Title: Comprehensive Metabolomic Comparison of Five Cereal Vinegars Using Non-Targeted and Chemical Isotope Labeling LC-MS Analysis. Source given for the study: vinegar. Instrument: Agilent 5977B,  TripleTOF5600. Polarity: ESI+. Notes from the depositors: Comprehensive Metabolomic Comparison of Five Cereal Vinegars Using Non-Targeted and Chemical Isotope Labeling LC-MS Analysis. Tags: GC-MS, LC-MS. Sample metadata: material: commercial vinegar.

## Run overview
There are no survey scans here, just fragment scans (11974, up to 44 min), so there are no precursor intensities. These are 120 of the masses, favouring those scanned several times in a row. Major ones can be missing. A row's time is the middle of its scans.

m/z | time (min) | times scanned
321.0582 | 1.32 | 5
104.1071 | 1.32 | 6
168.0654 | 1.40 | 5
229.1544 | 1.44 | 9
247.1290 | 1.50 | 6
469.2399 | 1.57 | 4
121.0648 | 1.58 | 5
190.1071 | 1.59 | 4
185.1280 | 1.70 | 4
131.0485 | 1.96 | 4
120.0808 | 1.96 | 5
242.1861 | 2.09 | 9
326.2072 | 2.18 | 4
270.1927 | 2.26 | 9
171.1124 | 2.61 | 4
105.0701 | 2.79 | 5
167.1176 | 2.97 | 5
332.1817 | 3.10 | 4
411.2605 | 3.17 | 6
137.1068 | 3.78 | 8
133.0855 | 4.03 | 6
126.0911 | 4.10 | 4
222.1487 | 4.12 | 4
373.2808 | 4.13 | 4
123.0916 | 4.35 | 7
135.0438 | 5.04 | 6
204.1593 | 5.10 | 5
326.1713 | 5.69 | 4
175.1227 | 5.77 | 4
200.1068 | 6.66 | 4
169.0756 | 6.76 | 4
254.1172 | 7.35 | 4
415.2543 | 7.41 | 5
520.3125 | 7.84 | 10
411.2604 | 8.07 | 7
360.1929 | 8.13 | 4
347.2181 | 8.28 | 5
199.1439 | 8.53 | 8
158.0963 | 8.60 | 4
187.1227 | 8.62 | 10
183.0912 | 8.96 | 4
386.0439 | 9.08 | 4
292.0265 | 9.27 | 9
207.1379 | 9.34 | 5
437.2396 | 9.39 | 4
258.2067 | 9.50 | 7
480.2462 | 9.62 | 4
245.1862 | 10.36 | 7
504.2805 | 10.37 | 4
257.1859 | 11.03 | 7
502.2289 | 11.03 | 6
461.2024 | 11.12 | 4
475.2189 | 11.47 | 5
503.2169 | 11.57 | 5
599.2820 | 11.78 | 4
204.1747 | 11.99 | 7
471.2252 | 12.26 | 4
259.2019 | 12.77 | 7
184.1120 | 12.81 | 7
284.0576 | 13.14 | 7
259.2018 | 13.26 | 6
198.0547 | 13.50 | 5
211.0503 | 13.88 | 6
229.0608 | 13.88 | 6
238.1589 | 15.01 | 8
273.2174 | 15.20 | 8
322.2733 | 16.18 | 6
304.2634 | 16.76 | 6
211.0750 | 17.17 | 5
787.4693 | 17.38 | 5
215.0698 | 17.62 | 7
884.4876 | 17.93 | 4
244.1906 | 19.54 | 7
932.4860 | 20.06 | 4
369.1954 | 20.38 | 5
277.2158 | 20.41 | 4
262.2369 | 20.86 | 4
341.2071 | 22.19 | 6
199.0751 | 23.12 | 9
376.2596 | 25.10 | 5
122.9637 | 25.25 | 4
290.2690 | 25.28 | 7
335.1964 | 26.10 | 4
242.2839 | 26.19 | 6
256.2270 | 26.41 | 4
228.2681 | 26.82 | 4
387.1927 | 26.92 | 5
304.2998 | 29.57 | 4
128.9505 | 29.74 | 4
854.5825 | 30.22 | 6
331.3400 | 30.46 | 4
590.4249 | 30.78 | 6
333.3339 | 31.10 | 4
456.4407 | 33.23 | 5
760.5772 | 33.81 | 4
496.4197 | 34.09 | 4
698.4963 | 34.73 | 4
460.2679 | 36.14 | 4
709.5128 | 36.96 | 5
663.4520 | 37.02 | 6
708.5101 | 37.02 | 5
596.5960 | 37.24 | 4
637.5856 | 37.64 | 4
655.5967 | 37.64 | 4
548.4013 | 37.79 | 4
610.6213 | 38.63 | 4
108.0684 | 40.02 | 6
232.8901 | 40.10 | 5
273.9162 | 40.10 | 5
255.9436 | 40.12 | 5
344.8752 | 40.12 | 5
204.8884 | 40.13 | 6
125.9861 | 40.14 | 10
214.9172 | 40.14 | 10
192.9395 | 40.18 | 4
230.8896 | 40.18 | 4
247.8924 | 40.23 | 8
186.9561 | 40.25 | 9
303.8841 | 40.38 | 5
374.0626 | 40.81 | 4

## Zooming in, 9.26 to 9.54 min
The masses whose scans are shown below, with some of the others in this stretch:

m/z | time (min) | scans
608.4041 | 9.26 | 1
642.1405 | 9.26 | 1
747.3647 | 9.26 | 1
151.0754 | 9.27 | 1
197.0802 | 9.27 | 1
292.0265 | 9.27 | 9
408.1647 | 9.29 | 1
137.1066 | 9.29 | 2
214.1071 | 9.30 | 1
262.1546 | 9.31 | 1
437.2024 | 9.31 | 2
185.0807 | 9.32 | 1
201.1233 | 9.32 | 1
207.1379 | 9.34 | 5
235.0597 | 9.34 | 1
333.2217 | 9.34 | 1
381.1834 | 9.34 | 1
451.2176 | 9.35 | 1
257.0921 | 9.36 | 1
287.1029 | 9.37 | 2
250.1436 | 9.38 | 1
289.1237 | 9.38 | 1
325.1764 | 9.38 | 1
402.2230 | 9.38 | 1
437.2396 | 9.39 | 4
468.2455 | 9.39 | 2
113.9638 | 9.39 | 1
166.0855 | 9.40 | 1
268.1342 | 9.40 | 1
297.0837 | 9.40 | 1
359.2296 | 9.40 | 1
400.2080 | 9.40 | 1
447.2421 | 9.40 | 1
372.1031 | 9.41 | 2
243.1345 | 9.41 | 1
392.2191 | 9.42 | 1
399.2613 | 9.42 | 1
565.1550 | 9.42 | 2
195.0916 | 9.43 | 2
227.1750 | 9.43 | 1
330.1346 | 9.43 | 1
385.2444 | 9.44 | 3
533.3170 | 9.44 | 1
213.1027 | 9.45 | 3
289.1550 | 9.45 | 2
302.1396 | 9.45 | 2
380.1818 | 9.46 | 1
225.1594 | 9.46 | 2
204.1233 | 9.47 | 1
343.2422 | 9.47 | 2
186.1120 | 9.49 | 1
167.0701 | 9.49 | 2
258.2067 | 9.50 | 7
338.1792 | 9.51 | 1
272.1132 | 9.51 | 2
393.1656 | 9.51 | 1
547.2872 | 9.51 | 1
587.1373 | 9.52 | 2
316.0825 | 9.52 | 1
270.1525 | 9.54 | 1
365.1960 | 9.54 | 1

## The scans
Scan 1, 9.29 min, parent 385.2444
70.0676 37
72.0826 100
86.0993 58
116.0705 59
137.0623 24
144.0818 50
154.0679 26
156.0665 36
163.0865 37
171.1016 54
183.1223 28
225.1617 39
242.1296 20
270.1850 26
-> Low-mass fragments fit 156.0665 C7H10NO3+, 144.0818 C10H10N+, 116.0705 C5H10NO2+. No confident formula. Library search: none.

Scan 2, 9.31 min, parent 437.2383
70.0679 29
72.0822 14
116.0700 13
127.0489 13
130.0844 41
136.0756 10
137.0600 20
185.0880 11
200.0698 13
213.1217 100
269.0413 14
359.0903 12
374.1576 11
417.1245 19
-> Ion formula C21H33N4O6+; adduct and structure open. A better scan would help confirm this.

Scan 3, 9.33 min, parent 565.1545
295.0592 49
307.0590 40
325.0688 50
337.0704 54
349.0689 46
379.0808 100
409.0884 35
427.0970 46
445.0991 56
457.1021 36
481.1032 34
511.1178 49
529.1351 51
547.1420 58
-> Ion formula C26H29O14+; adduct and structure open. A better scan would help confirm this.

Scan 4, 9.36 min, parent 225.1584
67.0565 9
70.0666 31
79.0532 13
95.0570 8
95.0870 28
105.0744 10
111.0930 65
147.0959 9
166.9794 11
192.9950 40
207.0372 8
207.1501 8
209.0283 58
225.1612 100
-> No confident formula. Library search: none.

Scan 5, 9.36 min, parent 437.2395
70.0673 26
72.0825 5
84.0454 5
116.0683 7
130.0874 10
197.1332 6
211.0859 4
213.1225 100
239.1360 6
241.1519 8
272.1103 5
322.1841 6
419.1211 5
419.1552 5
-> C21H33N4O6+; most likely C21H32N4O6 as [M+H]+. No structure assigned. Likely class: Polypeptides.
Peaks: 241.1519 C7H21N4O5+ | 239.1360 C7H19N4O5+ | 213.1225 C10H17N2O3+ | 197.1332 C15H17+ | 130.0874 C6H12NO2+ | 84.0454 C4H6NO+
Candidates for C21H32N4O6 [M+H]+, with the chance of each: CCC(C)C(NC(=O)C1CCC(=O)N1)C(=O)N1CCCC1C(=O)N1CCCC1C(=O)O (in silico): 0.07 | CC(C)CC(NC(=O)C1CCC(=O)N1)C(=O)N1CCCC1C(=O)N1CCCC1C(=O)O (in silico): 0.04 | something else: 0.89

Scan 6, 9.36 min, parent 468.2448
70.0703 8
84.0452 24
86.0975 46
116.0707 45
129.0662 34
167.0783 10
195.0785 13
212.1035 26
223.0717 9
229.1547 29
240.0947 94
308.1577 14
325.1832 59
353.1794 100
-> C21H34N5O7+; most likely C21H33N5O7 as [M+H]+. No structure assigned. Likely class: Polypeptides.
Peaks: 308.1577 C10H22N5O6+ | 240.0947 C5H14N5O6+ | 229.1547 C11H21N2O3+ | 223.0717 C10H11N2O4+ | 212.1035 C9H14N3O3+ | 195.0785 C12H9N3+• | 129.0662 C5H9N2O2+ | 116.0707 C5H10NO2+ | 86.0975 C5H12N+ | 84.0452 C4H6NO+
Candidates for C21H33N5O7 [M+H]+, with the chance of each: CCC(C)C(NC(=O)C(CCC(N)=O)NC(=O)C1CCC(=O)N1)C(=O)N1CCCC1C(=O)O (in silico): 0.19 | something else: 0.81

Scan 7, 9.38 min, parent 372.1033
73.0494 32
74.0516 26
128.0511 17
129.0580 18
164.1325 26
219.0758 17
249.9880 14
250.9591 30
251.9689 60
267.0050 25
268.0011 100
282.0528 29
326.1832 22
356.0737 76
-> No confident formula. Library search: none.

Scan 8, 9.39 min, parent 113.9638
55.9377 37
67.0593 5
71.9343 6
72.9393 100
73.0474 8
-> Reads as inorganic or metal-containing ion.

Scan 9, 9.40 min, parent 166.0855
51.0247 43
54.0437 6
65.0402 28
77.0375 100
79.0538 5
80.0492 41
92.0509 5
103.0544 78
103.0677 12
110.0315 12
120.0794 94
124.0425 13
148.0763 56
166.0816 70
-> Precursor loses H2O to 148.0763, CH2O2 to 120.0794. Low-mass fragments fit 103.0544 C8H7+, 80.0492 C5H6N+, 79.0538 C6H7+. No confident formula. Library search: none.

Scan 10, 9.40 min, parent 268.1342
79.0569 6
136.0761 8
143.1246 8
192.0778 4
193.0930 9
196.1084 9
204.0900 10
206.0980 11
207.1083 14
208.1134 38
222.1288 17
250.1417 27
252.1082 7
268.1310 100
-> Precursor loses CH2O2 to 222.1288, C2H4O2 to 208.1134. No confident formula. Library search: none.

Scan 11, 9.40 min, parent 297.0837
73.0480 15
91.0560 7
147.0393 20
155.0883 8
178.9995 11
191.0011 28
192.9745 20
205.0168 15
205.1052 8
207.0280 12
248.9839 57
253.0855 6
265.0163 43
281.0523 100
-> Reads as siloxane background ion.

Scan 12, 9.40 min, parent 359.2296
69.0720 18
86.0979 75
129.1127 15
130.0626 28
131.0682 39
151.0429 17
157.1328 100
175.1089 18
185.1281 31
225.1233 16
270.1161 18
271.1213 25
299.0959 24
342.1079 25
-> Low-mass fragments fit 129.1127 C5H13N4+. No confident formula. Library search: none.

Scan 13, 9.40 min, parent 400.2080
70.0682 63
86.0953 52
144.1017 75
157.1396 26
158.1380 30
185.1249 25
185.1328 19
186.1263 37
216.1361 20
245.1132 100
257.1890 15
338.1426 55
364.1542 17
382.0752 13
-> No confident formula. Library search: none.

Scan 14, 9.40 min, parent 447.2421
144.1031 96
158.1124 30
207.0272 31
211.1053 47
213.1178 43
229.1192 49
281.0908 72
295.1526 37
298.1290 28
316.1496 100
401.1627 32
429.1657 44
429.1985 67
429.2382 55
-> Low-mass fragments fit 144.1031 C7H14NO2+. No confident formula. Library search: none.

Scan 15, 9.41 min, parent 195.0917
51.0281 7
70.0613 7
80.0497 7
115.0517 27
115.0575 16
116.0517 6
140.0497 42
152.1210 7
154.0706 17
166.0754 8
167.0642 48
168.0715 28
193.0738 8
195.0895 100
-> No confident formula. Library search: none.

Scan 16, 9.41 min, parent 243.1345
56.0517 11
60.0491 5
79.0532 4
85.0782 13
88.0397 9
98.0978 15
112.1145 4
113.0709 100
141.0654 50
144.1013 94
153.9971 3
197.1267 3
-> C11H19N2O4+; most likely C11H18N2O4 as [M+H]+. No structure assigned. Likely class: Carboxylic acids and derivatives.
Peaks: 144.1013 C7H14NO2+ | 141.0654 C6H9N2O2+ | 113.0709 C5H9N2O+ | 88.0397 C3H6NO2+

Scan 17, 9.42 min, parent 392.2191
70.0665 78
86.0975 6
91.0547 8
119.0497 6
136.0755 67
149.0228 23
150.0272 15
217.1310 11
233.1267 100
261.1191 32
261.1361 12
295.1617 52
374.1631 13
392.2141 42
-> C20H30N3O5+; most likely C20H29N3O5 as [M+H]+. No structure assigned.
Peaks: 392.2141 precursor | 261.1361 C15H19NO3+• | 149.0228 C8H5O3+ | 136.0755 C8H10NO+ | 119.0497 C8H7O+ | 91.0547 C7H7+ | 86.0975 C5H12N+
Candidates for C20H29N3O5 [M+H]+, with the chance of each: Pro-Tyr-Leu, CC(C)CC(NC(=O)C(Cc1ccc(O)cc1)NC(=O)C1CCCN1)C(=O)O: 0.22 | Pro-Tyr-Ile, CCC(C)C(NC(=O)C(Cc1ccc(O)cc1)NC(=O)C1CCCN1)C(=O)O: 0.16 | something else: 0.62

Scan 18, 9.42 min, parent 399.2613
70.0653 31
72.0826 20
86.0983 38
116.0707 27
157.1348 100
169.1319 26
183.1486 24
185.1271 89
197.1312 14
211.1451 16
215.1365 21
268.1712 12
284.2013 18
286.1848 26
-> Low-mass fragments fit 157.1348 C8H17N2O+, 116.0707 C5H10NO2+, 70.0653 C4H8N+. Possible markers: 70.0653 (proline immonium). No confident formula. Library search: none.

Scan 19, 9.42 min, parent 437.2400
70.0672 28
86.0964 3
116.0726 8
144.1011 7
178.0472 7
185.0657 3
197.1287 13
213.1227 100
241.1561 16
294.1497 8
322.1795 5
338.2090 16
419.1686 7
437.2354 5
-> C21H33N4O6+; most likely C21H32N4O6 as [M+H]+. No structure assigned. Likely class: Polypeptides.
Peaks: 437.2354 precursor | 338.2090 C17H28N3O4+ | 294.1497 C19H20NO2+ | 241.1561 C12H21N2O3+ | 213.1227 C10H17N2O3+ | 197.1287 C10H17N2O2+
Candidates for C21H32N4O6 [M+H]+, with the chance of each: CCC(C)C(NC(=O)C1CCC(=O)N1)C(=O)N1CCCC1C(=O)N1CCCC1C(=O)O (in silico): 0.07 | CC(C)CC(NC(=O)C1CCC(=O)N1)C(=O)N1CCCC1C(=O)N1CCCC1C(=O)O (in silico): 0.04 | something else: 0.89

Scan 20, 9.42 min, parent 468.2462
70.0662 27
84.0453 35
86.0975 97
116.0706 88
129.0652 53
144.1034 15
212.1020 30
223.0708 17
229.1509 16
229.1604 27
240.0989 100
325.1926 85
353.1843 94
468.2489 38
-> C21H34N5O7+; most likely C21H33N5O7 as [M+H]+. No structure assigned. Likely class: Polypeptides.
Peaks: 468.2489 precursor | 325.1926 C20H25N2O2+ | 240.0989 C10H14N3O4+ | 229.1604 C16H21O+ | 223.0708 C10H11N2O4+ | 212.1020 C9H14N3O3+ | 129.0652 C5H9N2O2+ | 116.0706 C5H10NO2+ | 86.0975 C5H12N+ | 84.0453 C4H6NO+ | 70.0662 C4H8N+
Candidates for C21H33N5O7 [M+H]+, with the chance of each: CCC(C)C(NC(=O)C(CCC(N)=O)NC(=O)C1CCC(=O)N1)C(=O)N1CCCC1C(=O)O (in silico): 0.19 | something else: 0.81

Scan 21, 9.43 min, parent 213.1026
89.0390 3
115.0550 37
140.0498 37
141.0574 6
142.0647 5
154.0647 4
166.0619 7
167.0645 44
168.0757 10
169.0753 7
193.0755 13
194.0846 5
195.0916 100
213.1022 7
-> C13H13N2O+; most likely C13H12N2O as [M+H]+. No structure assigned. Likely class: Harmala alkaloids.
Peaks: 213.1022 precursor | 195.0916 C13H11N2+ | 169.0753 C11H9N2+ | 154.0647 C11H8N+ | 142.0647 C10H8N+ | 140.0498 C10H6N+ | 115.0550 C9H7+
Candidates for C13H12N2O [M+H]+, with the chance of each: Cordysinin C, CC(O)c1nccc2c1[nH]c1ccccc12: 0.49 | 2-(9H-beta-Carbolin-1-yl)ethanol, OCCc1nccc2c1[nH]c1ccccc12: 0.07 | 2-(1H-perimidin-2-yl)ethanol, OCCC1=Nc2cccc3cccc(c23)N1: 0.06 | 1-(1H-perimidin-2-yl)ethanol, CC(O)C1=Nc2cccc3cccc(c23)N1: 0.05 | something else: 0.33

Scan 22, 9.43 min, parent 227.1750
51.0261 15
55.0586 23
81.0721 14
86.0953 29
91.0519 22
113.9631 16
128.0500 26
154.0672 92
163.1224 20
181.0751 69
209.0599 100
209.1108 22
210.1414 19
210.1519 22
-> Tentative composition C12H23N2O2+. Much of the strong signal is not assigned to this ion.

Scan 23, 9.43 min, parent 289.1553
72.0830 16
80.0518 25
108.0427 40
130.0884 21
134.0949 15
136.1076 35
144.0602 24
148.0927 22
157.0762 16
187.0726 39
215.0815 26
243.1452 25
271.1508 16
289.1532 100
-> Tentative composition C16H21N2O3+. A better scan would help confirm this. Much of the strong signal is not assigned to this ion.

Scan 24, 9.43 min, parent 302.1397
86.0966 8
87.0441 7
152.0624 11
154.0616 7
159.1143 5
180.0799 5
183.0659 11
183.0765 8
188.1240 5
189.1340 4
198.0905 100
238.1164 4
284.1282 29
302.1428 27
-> Tentative composition C17H20NO4+.
Peaks: 284.1282 C17H18NO3+ | 198.0905 C13H12NO+ | 183.0659 C9H11O4+ | 180.0799 C13H10N+ | 152.0624 C12H8+• | 87.0441 C4H7O2+ | 86.0966 C5H12N+

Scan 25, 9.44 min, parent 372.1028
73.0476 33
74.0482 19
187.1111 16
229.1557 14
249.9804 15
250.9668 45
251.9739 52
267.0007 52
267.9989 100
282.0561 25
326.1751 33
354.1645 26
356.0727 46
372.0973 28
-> No confident formula. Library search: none.

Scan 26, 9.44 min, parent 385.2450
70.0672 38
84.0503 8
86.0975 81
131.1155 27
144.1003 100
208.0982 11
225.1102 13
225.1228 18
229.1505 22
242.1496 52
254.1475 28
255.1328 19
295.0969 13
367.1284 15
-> C18H33N4O5+; most likely C18H32N4O5 as [M+H]+. No structure assigned. Likely class: Carboxylic acids and derivatives.
Peaks: 255.1328 C12H19N2O4+ | 242.1496 C11H20N3O3+ | 225.1228 C11H17N2O3+ | 225.1102 C10H15N3O3+• | 208.0982 C11H14NO3+ | 86.0975 C5H12N+

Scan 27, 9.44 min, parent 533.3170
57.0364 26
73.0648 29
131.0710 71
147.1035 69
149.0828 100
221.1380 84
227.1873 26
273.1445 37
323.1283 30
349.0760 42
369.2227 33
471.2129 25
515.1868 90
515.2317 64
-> Low-mass fragments fit 131.0710 C6H11O3+. No confident formula. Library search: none.

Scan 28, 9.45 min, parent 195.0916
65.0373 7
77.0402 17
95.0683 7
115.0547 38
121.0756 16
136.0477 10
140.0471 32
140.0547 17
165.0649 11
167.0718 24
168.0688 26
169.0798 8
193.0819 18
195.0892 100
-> Low-mass fragments fit 115.0547 C9H7+. No confident formula. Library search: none.

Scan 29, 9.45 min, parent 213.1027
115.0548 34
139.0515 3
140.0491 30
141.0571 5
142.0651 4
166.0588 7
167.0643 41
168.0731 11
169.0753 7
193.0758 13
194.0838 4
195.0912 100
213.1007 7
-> C13H13N2O+; most likely C13H12N2O as [M+H]+. No structure assigned. Likely class: Harmala alkaloids.
Peaks: 213.1007 precursor | 195.0912 C13H11N2+ | 169.0753 C11H9N2+ | 142.0651 C10H8N+ | 140.0491 C10H6N+ | 115.0548 C9H7+
Candidates for C13H12N2O [M+H]+, with the chance of each: Cordysinin C, CC(O)c1nccc2c1[nH]c1ccccc12: 0.49 | 2-(9H-beta-Carbolin-1-yl)ethanol, OCCc1nccc2c1[nH]c1ccccc12: 0.07 | 2-(1H-perimidin-2-yl)ethanol, OCCC1=Nc2cccc3cccc(c23)N1: 0.06 | 1-(1H-perimidin-2-yl)ethanol, CC(O)C1=Nc2cccc3cccc(c23)N1: 0.05 | something else: 0.33

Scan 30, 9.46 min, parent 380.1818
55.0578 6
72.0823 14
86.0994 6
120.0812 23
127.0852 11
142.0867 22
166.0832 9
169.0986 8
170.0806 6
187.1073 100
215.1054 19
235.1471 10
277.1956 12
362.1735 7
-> Tentatively Asp-Val-Phe, CC(C)C(NC(=O)C(N)CC(=O)O)C(=O)NC(Cc1ccccc1)C(=O)O or a related isomer (C18H25N3O6, [M+H]+). Likely class: Polypeptides.
Peaks: 362.1735 C18H24N3O5+ | 215.1054 C12H13N3O+• | 187.1073 C8H15N2O3+ | 170.0806 C8H12NO3+ | 166.0832 C4H12N3O4+ | 142.0867 C7H12NO2+ | 120.0812 C8H10N+

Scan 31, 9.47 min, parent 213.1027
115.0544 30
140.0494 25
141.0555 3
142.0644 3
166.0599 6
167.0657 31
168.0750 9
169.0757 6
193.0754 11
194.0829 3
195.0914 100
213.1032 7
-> C13H13N2O+; most likely C13H12N2O as [M+H]+. No structure assigned. Likely class: Harmala alkaloids.
Peaks: 213.1032 precursor | 195.0914 C13H11N2+ | 169.0757 C11H9N2+ | 140.0494 C10H6N+ | 115.0544 C9H7+
Candidates for C13H12N2O [M+H]+, with the chance of each: Cordysinin C, CC(O)c1nccc2c1[nH]c1ccccc12: 0.49 | 2-(9H-beta-Carbolin-1-yl)ethanol, OCCc1nccc2c1[nH]c1ccccc12: 0.07 | 2-(1H-perimidin-2-yl)ethanol, OCCC1=Nc2cccc3cccc(c23)N1: 0.06 | 1-(1H-perimidin-2-yl)ethanol, CC(O)C1=Nc2cccc3cccc(c23)N1: 0.05 | something else: 0.33

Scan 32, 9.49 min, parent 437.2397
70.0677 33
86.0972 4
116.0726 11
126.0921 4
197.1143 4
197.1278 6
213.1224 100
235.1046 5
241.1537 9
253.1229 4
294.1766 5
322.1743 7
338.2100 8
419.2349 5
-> C21H33N4O6+; most likely C21H32N4O6 as [M+H]+. No structure assigned. Likely class: Polypeptides.
Peaks: 241.1537 C12H21N2O3+ | 235.1046 C7H15N4O5+ | 213.1224 C10H17N2O3+ | 197.1278 C10H17N2O2+ | 126.0921 C7H12NO+ | 86.0972 C5H12N+
Candidates for C21H32N4O6 [M+H]+, with the chance of each: CCC(C)C(NC(=O)C1CCC(=O)N1)C(=O)N1CCCC1C(=O)N1CCCC1C(=O)O (in silico): 0.07 | CC(C)CC(NC(=O)C1CCC(=O)N1)C(=O)N1CCCC1C(=O)N1CCCC1C(=O)O (in silico): 0.04 | something else: 0.89

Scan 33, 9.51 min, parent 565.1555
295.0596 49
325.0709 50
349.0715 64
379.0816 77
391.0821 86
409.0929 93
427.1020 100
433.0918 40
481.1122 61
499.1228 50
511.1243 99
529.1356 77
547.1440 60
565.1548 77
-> [M+H]+, C26H28O14, O=c1cc(-c2ccc(O)cc2)oc2c(C3OC(CO)C(O)C(O)C3O)c(O)c(C3OCC(O)C(O)C3O)c(O)c12, Isoschaftoside [level 2] The isomer Schaftoside (O=c1cc(-c2ccc(O)cc2)oc2c(C3OCC(O)C(O)C3O)c(O)c(C3OC(CO)C(O)C(O)C3O)c(O)c12) fits about as well. Class: Phenylpropanoids and polyketides / Flavonoids.
Peaks: 565.1548 precursor | 547.1440 C26H27O13+ | 529.1356 C26H25O12+ | 511.1243 C26H23O11+ | 499.1228 C25H23O11+ | 481.1122 C25H21O10+ | 433.0918 C24H17O8+ | 427.1020 C22H19O9+ | 325.0709 C18H13O6+ | 295.0596 C17H11O5+

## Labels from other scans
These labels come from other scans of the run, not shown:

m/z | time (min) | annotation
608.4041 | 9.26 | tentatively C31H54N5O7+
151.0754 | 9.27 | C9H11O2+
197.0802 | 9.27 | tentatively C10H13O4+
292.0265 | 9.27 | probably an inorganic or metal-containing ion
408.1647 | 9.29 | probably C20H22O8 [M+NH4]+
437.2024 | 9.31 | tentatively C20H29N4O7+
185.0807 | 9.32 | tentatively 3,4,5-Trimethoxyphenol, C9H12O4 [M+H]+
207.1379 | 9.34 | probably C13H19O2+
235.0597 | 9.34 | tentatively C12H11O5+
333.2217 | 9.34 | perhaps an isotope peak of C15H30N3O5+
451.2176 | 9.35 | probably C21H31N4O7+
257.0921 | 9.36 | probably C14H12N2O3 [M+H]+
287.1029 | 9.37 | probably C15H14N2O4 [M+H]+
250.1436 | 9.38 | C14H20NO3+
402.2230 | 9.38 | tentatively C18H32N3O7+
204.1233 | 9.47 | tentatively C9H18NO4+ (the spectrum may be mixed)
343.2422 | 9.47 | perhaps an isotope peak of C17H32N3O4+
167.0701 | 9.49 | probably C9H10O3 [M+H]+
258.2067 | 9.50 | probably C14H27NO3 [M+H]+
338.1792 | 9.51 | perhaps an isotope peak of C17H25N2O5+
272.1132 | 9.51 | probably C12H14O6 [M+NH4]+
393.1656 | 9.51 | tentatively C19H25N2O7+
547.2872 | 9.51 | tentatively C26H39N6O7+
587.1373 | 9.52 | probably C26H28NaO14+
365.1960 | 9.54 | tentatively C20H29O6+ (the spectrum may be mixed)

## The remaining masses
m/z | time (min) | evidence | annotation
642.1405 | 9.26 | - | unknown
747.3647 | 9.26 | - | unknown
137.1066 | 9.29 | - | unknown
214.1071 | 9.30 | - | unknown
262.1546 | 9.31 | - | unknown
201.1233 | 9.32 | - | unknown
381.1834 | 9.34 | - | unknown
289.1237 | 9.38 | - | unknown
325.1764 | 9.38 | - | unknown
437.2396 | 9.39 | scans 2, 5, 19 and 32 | probably C21H32N4O6 [M+H]+
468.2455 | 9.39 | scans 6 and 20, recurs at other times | probably C21H33N5O7 [M+H]+ (perhaps background, or a peak's tail)
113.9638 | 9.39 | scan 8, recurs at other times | probably an inorganic or metal-containing ion (perhaps background, or a peak's tail)
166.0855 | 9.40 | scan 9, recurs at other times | unknown (perhaps background, or a peak's tail)
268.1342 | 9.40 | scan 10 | unknown
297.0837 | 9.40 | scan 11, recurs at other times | probably a siloxane background ion (perhaps background, or a peak's tail)
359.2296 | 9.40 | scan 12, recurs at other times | unknown (perhaps background, or a peak's tail)
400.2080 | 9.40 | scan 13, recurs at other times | unknown (perhaps background, or a peak's tail)
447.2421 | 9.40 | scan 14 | unknown
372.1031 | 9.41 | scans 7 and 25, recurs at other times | unknown (perhaps background, or a peak's tail)
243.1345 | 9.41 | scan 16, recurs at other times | probably C11H18N2O4 [M+H]+ (perhaps background, or a peak's tail)
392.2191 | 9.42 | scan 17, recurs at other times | probably C20H29N3O5 [M+H]+ (perhaps background, or a peak's tail)
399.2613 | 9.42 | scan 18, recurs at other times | unknown (perhaps background, or a peak's tail)
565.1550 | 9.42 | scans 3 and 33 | putatively Isoschaftoside or an isomer, C26H28O14 [M+H]+
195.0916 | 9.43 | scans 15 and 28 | unknown
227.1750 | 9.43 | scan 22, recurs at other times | tentatively C12H23N2O2+ (the spectrum may be mixed) (perhaps background, or a peak's tail)
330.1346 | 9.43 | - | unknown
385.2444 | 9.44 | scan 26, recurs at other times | probably C18H32N4O5 [M+H]+ (perhaps background, or a peak's tail)
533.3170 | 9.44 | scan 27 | unknown
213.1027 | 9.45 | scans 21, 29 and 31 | probably C13H12N2O [M+H]+
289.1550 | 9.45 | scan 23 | tentatively C16H21N2O3+ (the spectrum may be mixed)
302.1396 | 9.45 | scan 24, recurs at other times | tentatively C17H20NO4+ (perhaps background, or a peak's tail)
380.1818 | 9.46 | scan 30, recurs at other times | tentatively Asp-Val-Phe or an isomer, C18H25N3O6 [M+H]+ (perhaps background, or a peak's tail)
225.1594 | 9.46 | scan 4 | unknown
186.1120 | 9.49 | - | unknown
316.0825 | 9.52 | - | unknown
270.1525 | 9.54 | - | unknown